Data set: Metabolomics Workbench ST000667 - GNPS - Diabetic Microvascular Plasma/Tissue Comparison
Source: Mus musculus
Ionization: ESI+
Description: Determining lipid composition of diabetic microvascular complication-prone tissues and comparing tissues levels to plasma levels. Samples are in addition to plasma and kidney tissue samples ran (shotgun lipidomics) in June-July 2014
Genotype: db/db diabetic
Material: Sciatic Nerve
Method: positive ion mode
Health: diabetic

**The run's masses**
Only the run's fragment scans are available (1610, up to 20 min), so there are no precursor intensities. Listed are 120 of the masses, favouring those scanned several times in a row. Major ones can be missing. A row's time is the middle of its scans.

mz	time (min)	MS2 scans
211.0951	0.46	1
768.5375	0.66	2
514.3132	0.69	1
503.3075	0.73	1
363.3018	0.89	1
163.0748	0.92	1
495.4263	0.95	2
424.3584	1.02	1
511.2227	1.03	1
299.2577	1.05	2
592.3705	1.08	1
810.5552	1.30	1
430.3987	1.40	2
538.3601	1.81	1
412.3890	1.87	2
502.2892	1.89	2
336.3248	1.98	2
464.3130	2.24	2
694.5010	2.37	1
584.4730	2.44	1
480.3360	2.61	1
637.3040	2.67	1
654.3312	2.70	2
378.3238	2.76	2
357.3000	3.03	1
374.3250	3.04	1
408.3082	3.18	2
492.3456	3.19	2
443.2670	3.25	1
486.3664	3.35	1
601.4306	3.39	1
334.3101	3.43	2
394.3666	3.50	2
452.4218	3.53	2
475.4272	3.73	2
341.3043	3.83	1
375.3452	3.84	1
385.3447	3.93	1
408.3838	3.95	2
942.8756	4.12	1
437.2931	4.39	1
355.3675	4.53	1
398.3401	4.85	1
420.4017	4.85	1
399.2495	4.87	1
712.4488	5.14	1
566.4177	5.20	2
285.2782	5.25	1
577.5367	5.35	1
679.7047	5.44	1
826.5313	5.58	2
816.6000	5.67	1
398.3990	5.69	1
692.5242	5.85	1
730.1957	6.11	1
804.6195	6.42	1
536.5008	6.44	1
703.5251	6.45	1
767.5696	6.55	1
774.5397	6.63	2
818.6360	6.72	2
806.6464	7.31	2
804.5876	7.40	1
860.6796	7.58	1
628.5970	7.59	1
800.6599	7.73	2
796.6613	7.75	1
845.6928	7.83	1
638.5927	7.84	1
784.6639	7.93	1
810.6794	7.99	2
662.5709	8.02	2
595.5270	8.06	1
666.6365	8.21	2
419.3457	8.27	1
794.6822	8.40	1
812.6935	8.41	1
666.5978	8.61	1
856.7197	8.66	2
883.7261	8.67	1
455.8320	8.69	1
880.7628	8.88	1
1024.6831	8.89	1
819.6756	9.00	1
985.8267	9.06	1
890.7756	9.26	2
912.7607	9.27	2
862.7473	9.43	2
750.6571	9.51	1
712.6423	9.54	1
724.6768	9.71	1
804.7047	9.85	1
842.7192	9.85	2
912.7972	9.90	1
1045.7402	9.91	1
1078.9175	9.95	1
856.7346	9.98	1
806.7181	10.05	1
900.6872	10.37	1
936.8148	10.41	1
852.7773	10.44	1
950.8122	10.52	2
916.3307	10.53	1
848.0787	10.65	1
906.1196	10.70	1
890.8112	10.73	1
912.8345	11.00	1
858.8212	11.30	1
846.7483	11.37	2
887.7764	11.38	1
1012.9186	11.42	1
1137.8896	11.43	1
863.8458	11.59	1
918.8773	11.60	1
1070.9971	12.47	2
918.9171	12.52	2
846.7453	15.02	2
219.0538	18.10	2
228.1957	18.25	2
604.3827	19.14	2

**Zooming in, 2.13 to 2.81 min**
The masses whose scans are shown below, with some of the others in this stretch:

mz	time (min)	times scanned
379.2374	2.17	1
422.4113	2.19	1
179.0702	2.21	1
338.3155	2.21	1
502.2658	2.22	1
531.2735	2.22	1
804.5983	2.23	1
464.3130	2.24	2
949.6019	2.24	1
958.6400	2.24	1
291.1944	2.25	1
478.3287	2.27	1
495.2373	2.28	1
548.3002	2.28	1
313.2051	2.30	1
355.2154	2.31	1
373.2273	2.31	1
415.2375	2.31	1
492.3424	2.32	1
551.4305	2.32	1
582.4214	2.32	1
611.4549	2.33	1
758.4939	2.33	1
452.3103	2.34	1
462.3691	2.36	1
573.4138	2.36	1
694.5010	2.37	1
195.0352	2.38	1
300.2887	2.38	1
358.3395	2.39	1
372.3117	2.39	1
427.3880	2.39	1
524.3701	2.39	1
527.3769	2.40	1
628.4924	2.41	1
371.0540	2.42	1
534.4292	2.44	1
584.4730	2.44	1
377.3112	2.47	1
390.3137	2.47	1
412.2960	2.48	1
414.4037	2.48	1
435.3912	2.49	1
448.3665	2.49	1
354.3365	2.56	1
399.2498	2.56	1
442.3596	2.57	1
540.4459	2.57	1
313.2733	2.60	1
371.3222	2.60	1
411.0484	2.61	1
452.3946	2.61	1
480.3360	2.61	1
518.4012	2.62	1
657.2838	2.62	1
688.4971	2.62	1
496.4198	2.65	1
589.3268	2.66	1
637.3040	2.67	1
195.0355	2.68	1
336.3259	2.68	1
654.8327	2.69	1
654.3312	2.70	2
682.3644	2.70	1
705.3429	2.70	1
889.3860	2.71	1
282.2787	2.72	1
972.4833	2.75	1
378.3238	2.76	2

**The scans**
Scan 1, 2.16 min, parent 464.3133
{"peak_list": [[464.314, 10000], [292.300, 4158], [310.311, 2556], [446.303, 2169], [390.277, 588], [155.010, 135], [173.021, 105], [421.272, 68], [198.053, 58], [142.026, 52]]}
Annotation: Lipid LPE O-18:2 (C23H46NO6P, [M+H]+); chains and positions are not fixed.
Annotated peaks:
- 292.300 C20H38N+ (C3H9O6P lost)
- 310.311 C20H40NO+ (C3H7O5P lost)
- 390.277 C20H41NO4P+ (C3H6O2 lost)
- 446.303 C23H45NO5P+ (H2O lost)
- 464.314 precursor

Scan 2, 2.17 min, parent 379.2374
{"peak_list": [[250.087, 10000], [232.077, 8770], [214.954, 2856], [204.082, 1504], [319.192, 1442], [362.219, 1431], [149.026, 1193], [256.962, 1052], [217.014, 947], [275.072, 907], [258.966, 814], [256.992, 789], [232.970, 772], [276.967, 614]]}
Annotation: Candidate ion formulas, none certain: C24H31N2O2+, score 0.17. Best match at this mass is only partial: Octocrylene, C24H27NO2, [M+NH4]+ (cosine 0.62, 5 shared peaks).

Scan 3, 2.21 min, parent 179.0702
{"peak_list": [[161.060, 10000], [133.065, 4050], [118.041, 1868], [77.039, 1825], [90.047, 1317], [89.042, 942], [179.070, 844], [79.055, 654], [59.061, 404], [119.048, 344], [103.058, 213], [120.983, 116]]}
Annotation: Level 2: 4-Methoxycinnamic acid | C10H10O3 | [M+H]+ | COc1ccc(C=CC(=O)O)cc1.
Annotated peaks:
- 77.039 C6H5+ phenyl
- 79.055 C6H7+ (C4H4O3 lost)
- 90.047 C7H6+•
- 118.041 C8H6O+•
- 133.065 C9H9O+ (CH2O2 lost)
- 161.060 C10H9O2+ (H2O lost)
- 179.070 precursor

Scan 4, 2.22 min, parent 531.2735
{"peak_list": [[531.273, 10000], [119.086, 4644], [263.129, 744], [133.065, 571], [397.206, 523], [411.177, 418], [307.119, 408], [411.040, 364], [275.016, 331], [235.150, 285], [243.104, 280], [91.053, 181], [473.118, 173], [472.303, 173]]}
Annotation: Tentative composition C33H39O6+. This ion alone may not settle the call.
Annotated peaks:
- 119.086 C9H11+
- 133.065 C9H9O+
- 235.150 C18H19+
- 243.104 C15H15O3+
- 263.129 C15H19O4+
- 307.119 C16H19O6+
- 531.273 precursor

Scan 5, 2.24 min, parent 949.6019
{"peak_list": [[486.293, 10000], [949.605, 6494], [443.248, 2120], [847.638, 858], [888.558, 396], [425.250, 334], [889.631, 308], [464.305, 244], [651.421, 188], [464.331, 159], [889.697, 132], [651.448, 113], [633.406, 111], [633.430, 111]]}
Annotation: Comes out with scan 1, and together they fit one molecule, C23H46NO6P, as [M+H]+ there and [2M+Na]+ here. The ion is then C46H92N2NaO12P2+.

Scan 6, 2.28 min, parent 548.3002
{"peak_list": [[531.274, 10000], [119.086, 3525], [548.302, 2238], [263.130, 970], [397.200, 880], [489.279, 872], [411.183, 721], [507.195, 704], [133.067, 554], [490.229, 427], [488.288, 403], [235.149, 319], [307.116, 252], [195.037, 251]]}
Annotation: Likely formula C33H38O6 ([M+NH4]+, ion C33H42NO6+).
Annotated peaks:
- 119.086 C9H11+
- 263.130 C15H19O4+
- 397.200 C24H29O5+ (C9H13NO lost)
- 411.183 C24H27O6+ (C9H15N lost)
- 531.274 C33H39O6+ (NH3 lost)
- 548.302 precursor

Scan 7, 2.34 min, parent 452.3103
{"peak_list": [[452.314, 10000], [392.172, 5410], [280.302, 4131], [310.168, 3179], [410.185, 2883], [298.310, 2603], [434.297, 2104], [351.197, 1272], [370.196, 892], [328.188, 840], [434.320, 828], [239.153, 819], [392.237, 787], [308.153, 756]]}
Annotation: Tentative composition C22H47NO6P+. This scan alone may not settle the call.

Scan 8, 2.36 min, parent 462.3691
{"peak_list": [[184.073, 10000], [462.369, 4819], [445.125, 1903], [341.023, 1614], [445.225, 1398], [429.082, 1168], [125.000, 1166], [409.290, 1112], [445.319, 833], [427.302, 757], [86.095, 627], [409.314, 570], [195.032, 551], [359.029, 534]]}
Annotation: Ion formula C25H53NO4P+; adduct and structure open.
Annotated peaks:
- 125.000 C2H6O4P+
- 184.073 C5H15NO4P+
- 462.369 precursor

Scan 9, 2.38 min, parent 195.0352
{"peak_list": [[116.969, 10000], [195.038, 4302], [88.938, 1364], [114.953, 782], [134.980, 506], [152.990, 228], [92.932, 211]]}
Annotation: Likely inorganic or metal-containing ion.

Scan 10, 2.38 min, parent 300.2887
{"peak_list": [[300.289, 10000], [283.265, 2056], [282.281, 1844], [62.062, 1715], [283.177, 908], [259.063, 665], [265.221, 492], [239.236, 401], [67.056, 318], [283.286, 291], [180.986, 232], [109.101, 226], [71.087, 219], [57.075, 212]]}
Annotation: Tentatively Palmitoylethanolamide, CCCCCCCCCCCCCCCC(=O)NCCO or a related isomer (C18H37NO2, [M+H]+).

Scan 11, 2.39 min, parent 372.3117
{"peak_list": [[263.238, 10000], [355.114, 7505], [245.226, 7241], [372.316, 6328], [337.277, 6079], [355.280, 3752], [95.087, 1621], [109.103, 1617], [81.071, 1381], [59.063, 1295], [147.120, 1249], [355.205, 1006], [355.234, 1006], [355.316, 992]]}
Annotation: Neutral losses: H2O + NH3 to 337.277. Fragments with one fitting formula: 81.071 C6H9+.

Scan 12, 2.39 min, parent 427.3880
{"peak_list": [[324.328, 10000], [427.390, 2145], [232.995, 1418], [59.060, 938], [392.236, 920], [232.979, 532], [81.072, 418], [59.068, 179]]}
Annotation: Tentatively carboxymethyl-dimethyl-[3-(octadecanoylamino)propyl]azanium, CCCCCCCCCCCCCCCCCC(=O)NCCC[N+](C)(C)CC(=O)[O-] or a related isomer (C25H50N2O3, [M+H]+).
Annotated peaks:
- 59.060 C2H7N2+
- 324.328 C21H42NO+ (C4H9NO2 lost)
- 427.390 precursor

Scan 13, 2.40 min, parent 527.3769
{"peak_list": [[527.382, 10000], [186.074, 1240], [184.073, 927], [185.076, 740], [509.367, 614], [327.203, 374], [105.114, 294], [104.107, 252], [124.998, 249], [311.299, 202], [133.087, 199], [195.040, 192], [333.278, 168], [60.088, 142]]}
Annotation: Fragments with one fitting formula: 133.087 C6H13O3+, 105.114 C3H13N4+, 104.107 C5H14NO+.

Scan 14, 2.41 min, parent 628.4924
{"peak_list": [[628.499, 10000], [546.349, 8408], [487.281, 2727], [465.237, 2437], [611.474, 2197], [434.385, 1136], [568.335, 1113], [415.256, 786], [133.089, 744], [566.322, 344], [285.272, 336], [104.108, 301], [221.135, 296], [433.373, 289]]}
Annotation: Tentative composition C32H70NO10+.

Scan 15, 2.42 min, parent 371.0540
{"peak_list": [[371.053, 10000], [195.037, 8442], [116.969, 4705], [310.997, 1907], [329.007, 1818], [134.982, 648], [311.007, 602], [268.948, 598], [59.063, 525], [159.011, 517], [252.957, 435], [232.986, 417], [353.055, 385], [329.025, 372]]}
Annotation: Likely metal adduct ion.

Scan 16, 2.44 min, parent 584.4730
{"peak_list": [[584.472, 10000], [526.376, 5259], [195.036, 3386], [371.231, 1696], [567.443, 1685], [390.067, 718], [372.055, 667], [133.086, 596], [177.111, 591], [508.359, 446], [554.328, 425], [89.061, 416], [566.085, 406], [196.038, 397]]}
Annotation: Ion formula C30H66NO9+; adduct and structure open. This scan alone may not settle the call.

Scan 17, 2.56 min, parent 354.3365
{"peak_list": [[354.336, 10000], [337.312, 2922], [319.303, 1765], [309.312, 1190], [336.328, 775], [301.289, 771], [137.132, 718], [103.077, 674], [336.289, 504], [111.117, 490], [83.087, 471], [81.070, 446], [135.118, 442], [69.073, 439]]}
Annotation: Ion formula C22H44NO2+; adduct and structure open.
Annotated peaks:
- 81.070 C6H9+
- 83.087 C6H11+
- 103.077 C5H11O2+
- 111.117 C8H15+
- 135.118 C10H15+
- 137.132 C10H17+
- 301.289 C22H37+ (2 H2O + NH3 lost)
- 336.328 C22H42NO+ (H2O lost)
- 337.312 C22H41O2+ (NH3 lost)
- 354.336 precursor

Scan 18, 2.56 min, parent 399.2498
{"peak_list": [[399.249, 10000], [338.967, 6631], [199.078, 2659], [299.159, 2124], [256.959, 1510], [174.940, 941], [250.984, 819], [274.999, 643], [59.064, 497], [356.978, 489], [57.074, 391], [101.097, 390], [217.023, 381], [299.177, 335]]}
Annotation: Tentative composition C18H40O7P+. Much of the strong signal is not assigned to this ion.

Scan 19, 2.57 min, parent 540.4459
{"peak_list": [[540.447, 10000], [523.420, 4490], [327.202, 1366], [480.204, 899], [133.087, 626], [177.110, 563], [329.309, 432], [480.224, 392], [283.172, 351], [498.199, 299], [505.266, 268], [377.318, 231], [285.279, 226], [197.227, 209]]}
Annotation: Tentative composition C28H62NO8+. This scan alone may not settle the call.
Chance of each structure for C28H58O8 [M+NH4]+:
- CCCCCCCCCCCCCCOCCOCCOCCOCCOCCOCCOCCO 0.24
- other 0.76
Annotated peaks:
- 197.227 C14H29+
- 285.279 C18H37O2+
- 327.202 C14H31O8+
- 523.420 C28H59O8+ (NH3 lost)
- 540.447 precursor

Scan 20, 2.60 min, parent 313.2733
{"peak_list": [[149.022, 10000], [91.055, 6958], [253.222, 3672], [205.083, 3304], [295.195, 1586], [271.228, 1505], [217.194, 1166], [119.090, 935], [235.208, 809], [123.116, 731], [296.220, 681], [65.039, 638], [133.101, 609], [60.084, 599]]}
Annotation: Neutral losses: C3H6 to 271.228. Fragments with one fitting formula: 91.055 C7H7+, 65.039 C5H5+.

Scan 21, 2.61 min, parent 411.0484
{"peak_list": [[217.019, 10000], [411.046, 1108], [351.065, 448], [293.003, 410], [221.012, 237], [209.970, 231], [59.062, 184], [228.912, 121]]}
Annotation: Candidate ion formulas, none certain: C16H15N2O9S+, score 0.23; C13H19N2O9S2+, score 0.12.

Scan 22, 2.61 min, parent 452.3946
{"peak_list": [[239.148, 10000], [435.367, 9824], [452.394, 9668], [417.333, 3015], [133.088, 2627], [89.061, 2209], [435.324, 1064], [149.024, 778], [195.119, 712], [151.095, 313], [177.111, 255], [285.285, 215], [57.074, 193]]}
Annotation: Ion formula C24H54NO6+; adduct and structure open. This scan alone may not settle the call.
Annotated peaks:
- 239.148 C10H23O6+
- 435.367 C24H51O6+ (NH3 lost)
- 452.394 precursor

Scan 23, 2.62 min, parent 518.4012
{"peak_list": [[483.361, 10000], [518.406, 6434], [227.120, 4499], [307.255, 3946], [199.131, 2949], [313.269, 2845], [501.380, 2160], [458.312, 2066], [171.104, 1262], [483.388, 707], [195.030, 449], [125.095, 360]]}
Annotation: Tentative composition C28H56NO7+. This scan alone may not settle the call.

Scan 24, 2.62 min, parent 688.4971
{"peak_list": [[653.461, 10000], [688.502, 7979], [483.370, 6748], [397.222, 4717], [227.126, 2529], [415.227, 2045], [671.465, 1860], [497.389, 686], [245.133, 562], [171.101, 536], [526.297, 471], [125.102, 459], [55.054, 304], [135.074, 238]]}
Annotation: Tentative composition C37H70NO10+.
Annotated peaks:
- 245.133 C19H17+
- 483.370 C28H51O6+
- 497.389 C29H53O6+ (C8H17NO4 lost)
- 653.461 C37H65O9+ (H2O + NH3 lost)
- 688.502 precursor

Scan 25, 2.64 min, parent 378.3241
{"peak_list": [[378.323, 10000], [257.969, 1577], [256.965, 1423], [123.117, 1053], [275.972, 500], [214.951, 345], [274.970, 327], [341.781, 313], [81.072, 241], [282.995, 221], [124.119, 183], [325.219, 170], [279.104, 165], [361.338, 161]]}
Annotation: Fragments with one fitting formula: 123.117 C9H15+.

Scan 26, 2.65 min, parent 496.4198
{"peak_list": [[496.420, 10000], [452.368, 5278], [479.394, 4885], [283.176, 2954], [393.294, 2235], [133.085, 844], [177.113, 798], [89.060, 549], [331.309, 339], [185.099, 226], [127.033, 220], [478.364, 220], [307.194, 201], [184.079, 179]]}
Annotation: Likely formula C26H54O7 ([M+NH4]+, ion C26H58NO7+).
Chance of each structure for C26H54O7 [M+NH4]+:
- 3,6,9,12,15,18-Hexaoxadotriacontan-1-ol, CCCCCCCCCCCCCCOCCOCCOCCOCCOCCOCCO 0.49
- other 0.51
Annotated peaks:
- 283.176 C12H27O7+
- 479.394 C26H55O7+ (NH3 lost)
- 496.420 precursor

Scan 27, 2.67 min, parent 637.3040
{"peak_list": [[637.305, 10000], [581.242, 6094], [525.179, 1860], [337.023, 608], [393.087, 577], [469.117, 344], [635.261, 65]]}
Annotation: Tentative composition C33H51O8P2+. This ion alone may not settle the call.
Annotated peaks:
- 393.087 C15H23O8P2+
- 469.117 C21H27O8P2+ (C12H24 lost)
- 525.179 C25H35O8P2+ (C8H16 lost)
- 581.242 C29H43O8P2+ (C4H8 lost)
- 637.305 precursor

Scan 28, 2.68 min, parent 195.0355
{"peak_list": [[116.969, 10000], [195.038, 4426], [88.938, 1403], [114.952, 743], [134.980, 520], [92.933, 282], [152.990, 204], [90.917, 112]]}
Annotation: Likely inorganic or metal-containing ion.

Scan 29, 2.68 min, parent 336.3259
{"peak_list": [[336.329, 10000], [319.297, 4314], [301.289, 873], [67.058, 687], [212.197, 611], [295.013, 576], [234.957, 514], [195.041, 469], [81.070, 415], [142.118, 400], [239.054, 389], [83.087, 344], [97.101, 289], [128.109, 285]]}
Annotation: Tentative composition C22H42NO+.

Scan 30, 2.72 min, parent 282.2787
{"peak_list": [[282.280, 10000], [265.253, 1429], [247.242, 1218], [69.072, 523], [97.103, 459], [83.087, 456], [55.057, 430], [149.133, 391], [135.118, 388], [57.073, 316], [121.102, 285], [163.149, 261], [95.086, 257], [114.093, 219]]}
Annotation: A weak lead: FA 18:1 amide, C18H35NO, [M+H]+.
Annotated peaks:
- 95.086 C7H11+ (C11H25NO lost)
- 97.103 C7H13+ (C11H23NO lost)
- 114.093 C6H12NO+ (C12H24 lost)
- 121.102 C9H13+
- 135.118 C10H15+
- 149.133 C11H17+
- 247.242 C18H31+ (H2O + NH3 lost)
- 265.253 C18H33O+ (NH3 lost)
- 282.280 precursor

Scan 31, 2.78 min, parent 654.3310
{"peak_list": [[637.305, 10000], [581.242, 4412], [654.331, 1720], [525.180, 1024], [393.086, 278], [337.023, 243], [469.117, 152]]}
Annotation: Tentatively CC(C)(C)c1ccc(OP2(=O)OCC3(CO2)COP(=O)(Oc2ccc(C(C)(C)C)cc2C(C)(C)C)OC3)c(C(C)(C)C)c1 (C33H50O8P2, [M+NH4]+).
Chance of each structure for C33H50O8P2 [M+NH4]+:
- CC(C)(C)c1ccc(OP2(=O)OCC3(CO2)COP(=O)(Oc2ccc(C(C)(C)C)cc2C(C)(C)C)OC3)c(C(C)(C)C)c1 0.50
- other 0.50
Annotated peaks:
- 525.180 C25H35O8P2+ (C8H19N lost)
- 581.242 C29H43O8P2+ (C4H11N lost)
- 637.305 C33H51O8P2+ (NH3 lost)
- 654.331 precursor

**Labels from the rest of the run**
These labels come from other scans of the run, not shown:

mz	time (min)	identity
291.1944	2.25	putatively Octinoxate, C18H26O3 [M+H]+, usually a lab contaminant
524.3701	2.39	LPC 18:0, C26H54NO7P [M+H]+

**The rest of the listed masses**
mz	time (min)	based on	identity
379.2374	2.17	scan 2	not assigned
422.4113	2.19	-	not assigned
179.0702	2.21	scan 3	putatively 4-Methoxycinnamic acid, C10H10O3 [M+H]+
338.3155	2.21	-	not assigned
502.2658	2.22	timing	probably [M+K]+ of the molecule that gives 464.3130 (LPE O-18:2)
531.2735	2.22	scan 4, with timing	probably [M+H]+ of the molecule that gives 548.3002 (C33H38O6)
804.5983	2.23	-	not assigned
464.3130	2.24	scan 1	LPE O-18:2, C23H46NO6P [M+H]+
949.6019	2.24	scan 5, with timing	probably [2M+Na]+ of the molecule that gives 464.3130 (LPE O-18:2)
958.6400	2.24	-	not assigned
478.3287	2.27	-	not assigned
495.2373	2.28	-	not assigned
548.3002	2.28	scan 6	probably C33H38O6 [M+NH4]+
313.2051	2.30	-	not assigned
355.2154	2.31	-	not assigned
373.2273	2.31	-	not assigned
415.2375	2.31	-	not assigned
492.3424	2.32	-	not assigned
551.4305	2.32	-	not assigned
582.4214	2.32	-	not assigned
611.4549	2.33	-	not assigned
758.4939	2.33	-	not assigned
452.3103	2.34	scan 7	tentatively C22H47NO6P+
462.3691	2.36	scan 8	C25H53NO4P+
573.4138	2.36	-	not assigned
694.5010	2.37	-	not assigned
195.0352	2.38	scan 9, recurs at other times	probably an inorganic or metal-containing ion (perhaps background, or a peak's tail)
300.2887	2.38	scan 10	tentatively Palmitoylethanolamide or an isomer, C18H37NO2 [M+H]+
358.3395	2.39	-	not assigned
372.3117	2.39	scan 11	not assigned
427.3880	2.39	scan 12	tentatively carboxymethyl-dimethyl-[3-(octadecanoylamino)propyl]azanium or an isomer, C25H50N2O3 [M+H]+, usually a lab contaminant
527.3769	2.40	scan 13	not assigned
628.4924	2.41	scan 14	tentatively C32H70NO10+
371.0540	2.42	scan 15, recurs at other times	probably a metal adduct ion (perhaps background, or a peak's tail)
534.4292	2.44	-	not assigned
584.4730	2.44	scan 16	probably C30H66NO9+
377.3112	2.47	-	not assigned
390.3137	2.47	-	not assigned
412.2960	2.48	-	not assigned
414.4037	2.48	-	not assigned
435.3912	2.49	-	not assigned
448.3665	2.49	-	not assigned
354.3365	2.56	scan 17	C22H44NO2+
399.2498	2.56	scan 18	tentatively C18H40O7P+ (the spectrum may be mixed)
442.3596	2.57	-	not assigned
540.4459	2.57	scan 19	tentatively C28H62NO8+
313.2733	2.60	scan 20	not assigned
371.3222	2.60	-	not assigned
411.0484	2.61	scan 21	not assigned
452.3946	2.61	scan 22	probably C24H54NO6+
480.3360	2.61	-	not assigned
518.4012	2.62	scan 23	tentatively C28H56NO7+
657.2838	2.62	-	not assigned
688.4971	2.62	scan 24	tentatively C37H70NO10+
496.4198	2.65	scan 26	probably C26H54O7 [M+NH4]+
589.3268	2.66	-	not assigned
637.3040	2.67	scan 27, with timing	probably [M+H]+ of the molecule that gives 654.3312 (C33H50O8P2), usually a lab contaminant
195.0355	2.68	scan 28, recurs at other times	probably an inorganic or metal-containing ion (perhaps background, or a peak's tail)
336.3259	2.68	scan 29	tentatively C22H42NO+
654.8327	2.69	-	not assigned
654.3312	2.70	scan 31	tentatively CC(C)(C)c1ccc(OP2(=O)OCC3(CO2)COP(=O)(Oc2ccc(C(C)(C)C)cc2C(C)(C)C)OC3)c(C(C)(C)C)c1, C33H50O8P2 [M+NH4]+, usually a lab contaminant
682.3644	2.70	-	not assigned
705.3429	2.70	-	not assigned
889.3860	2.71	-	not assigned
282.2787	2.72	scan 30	tentatively FA 18:1 amide, C18H35NO [M+H]+, usually a lab contaminant
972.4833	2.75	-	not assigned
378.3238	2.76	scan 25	not assigned

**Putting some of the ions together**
- At 2.24 min, 3 masses probably come from one molecule, LPE O-18:2 (C23H46NO6P): 464.3130 [M+H]+, 502.2658 [M+K]+ and 949.6019 [2M+Na]+.
- At 2.28 min, 2 masses probably come from one molecule, C33H38O6: 548.3002 [M+NH4]+ and 531.2735 [M+H]+.
- At 2.70 min, 2 masses probably come from one molecule, tentatively CC(C)(C)c1ccc(OP2(=O)OCC3(CO2)COP(=O)(Oc2ccc(C(C)(C)C)cc2C(C)(C)C)OC3)c(C(C)(C)C)c1 (C33H50O8P2), usually a lab contaminant: 654.3312 [M+NH4]+ and 637.3040 [M+H]+.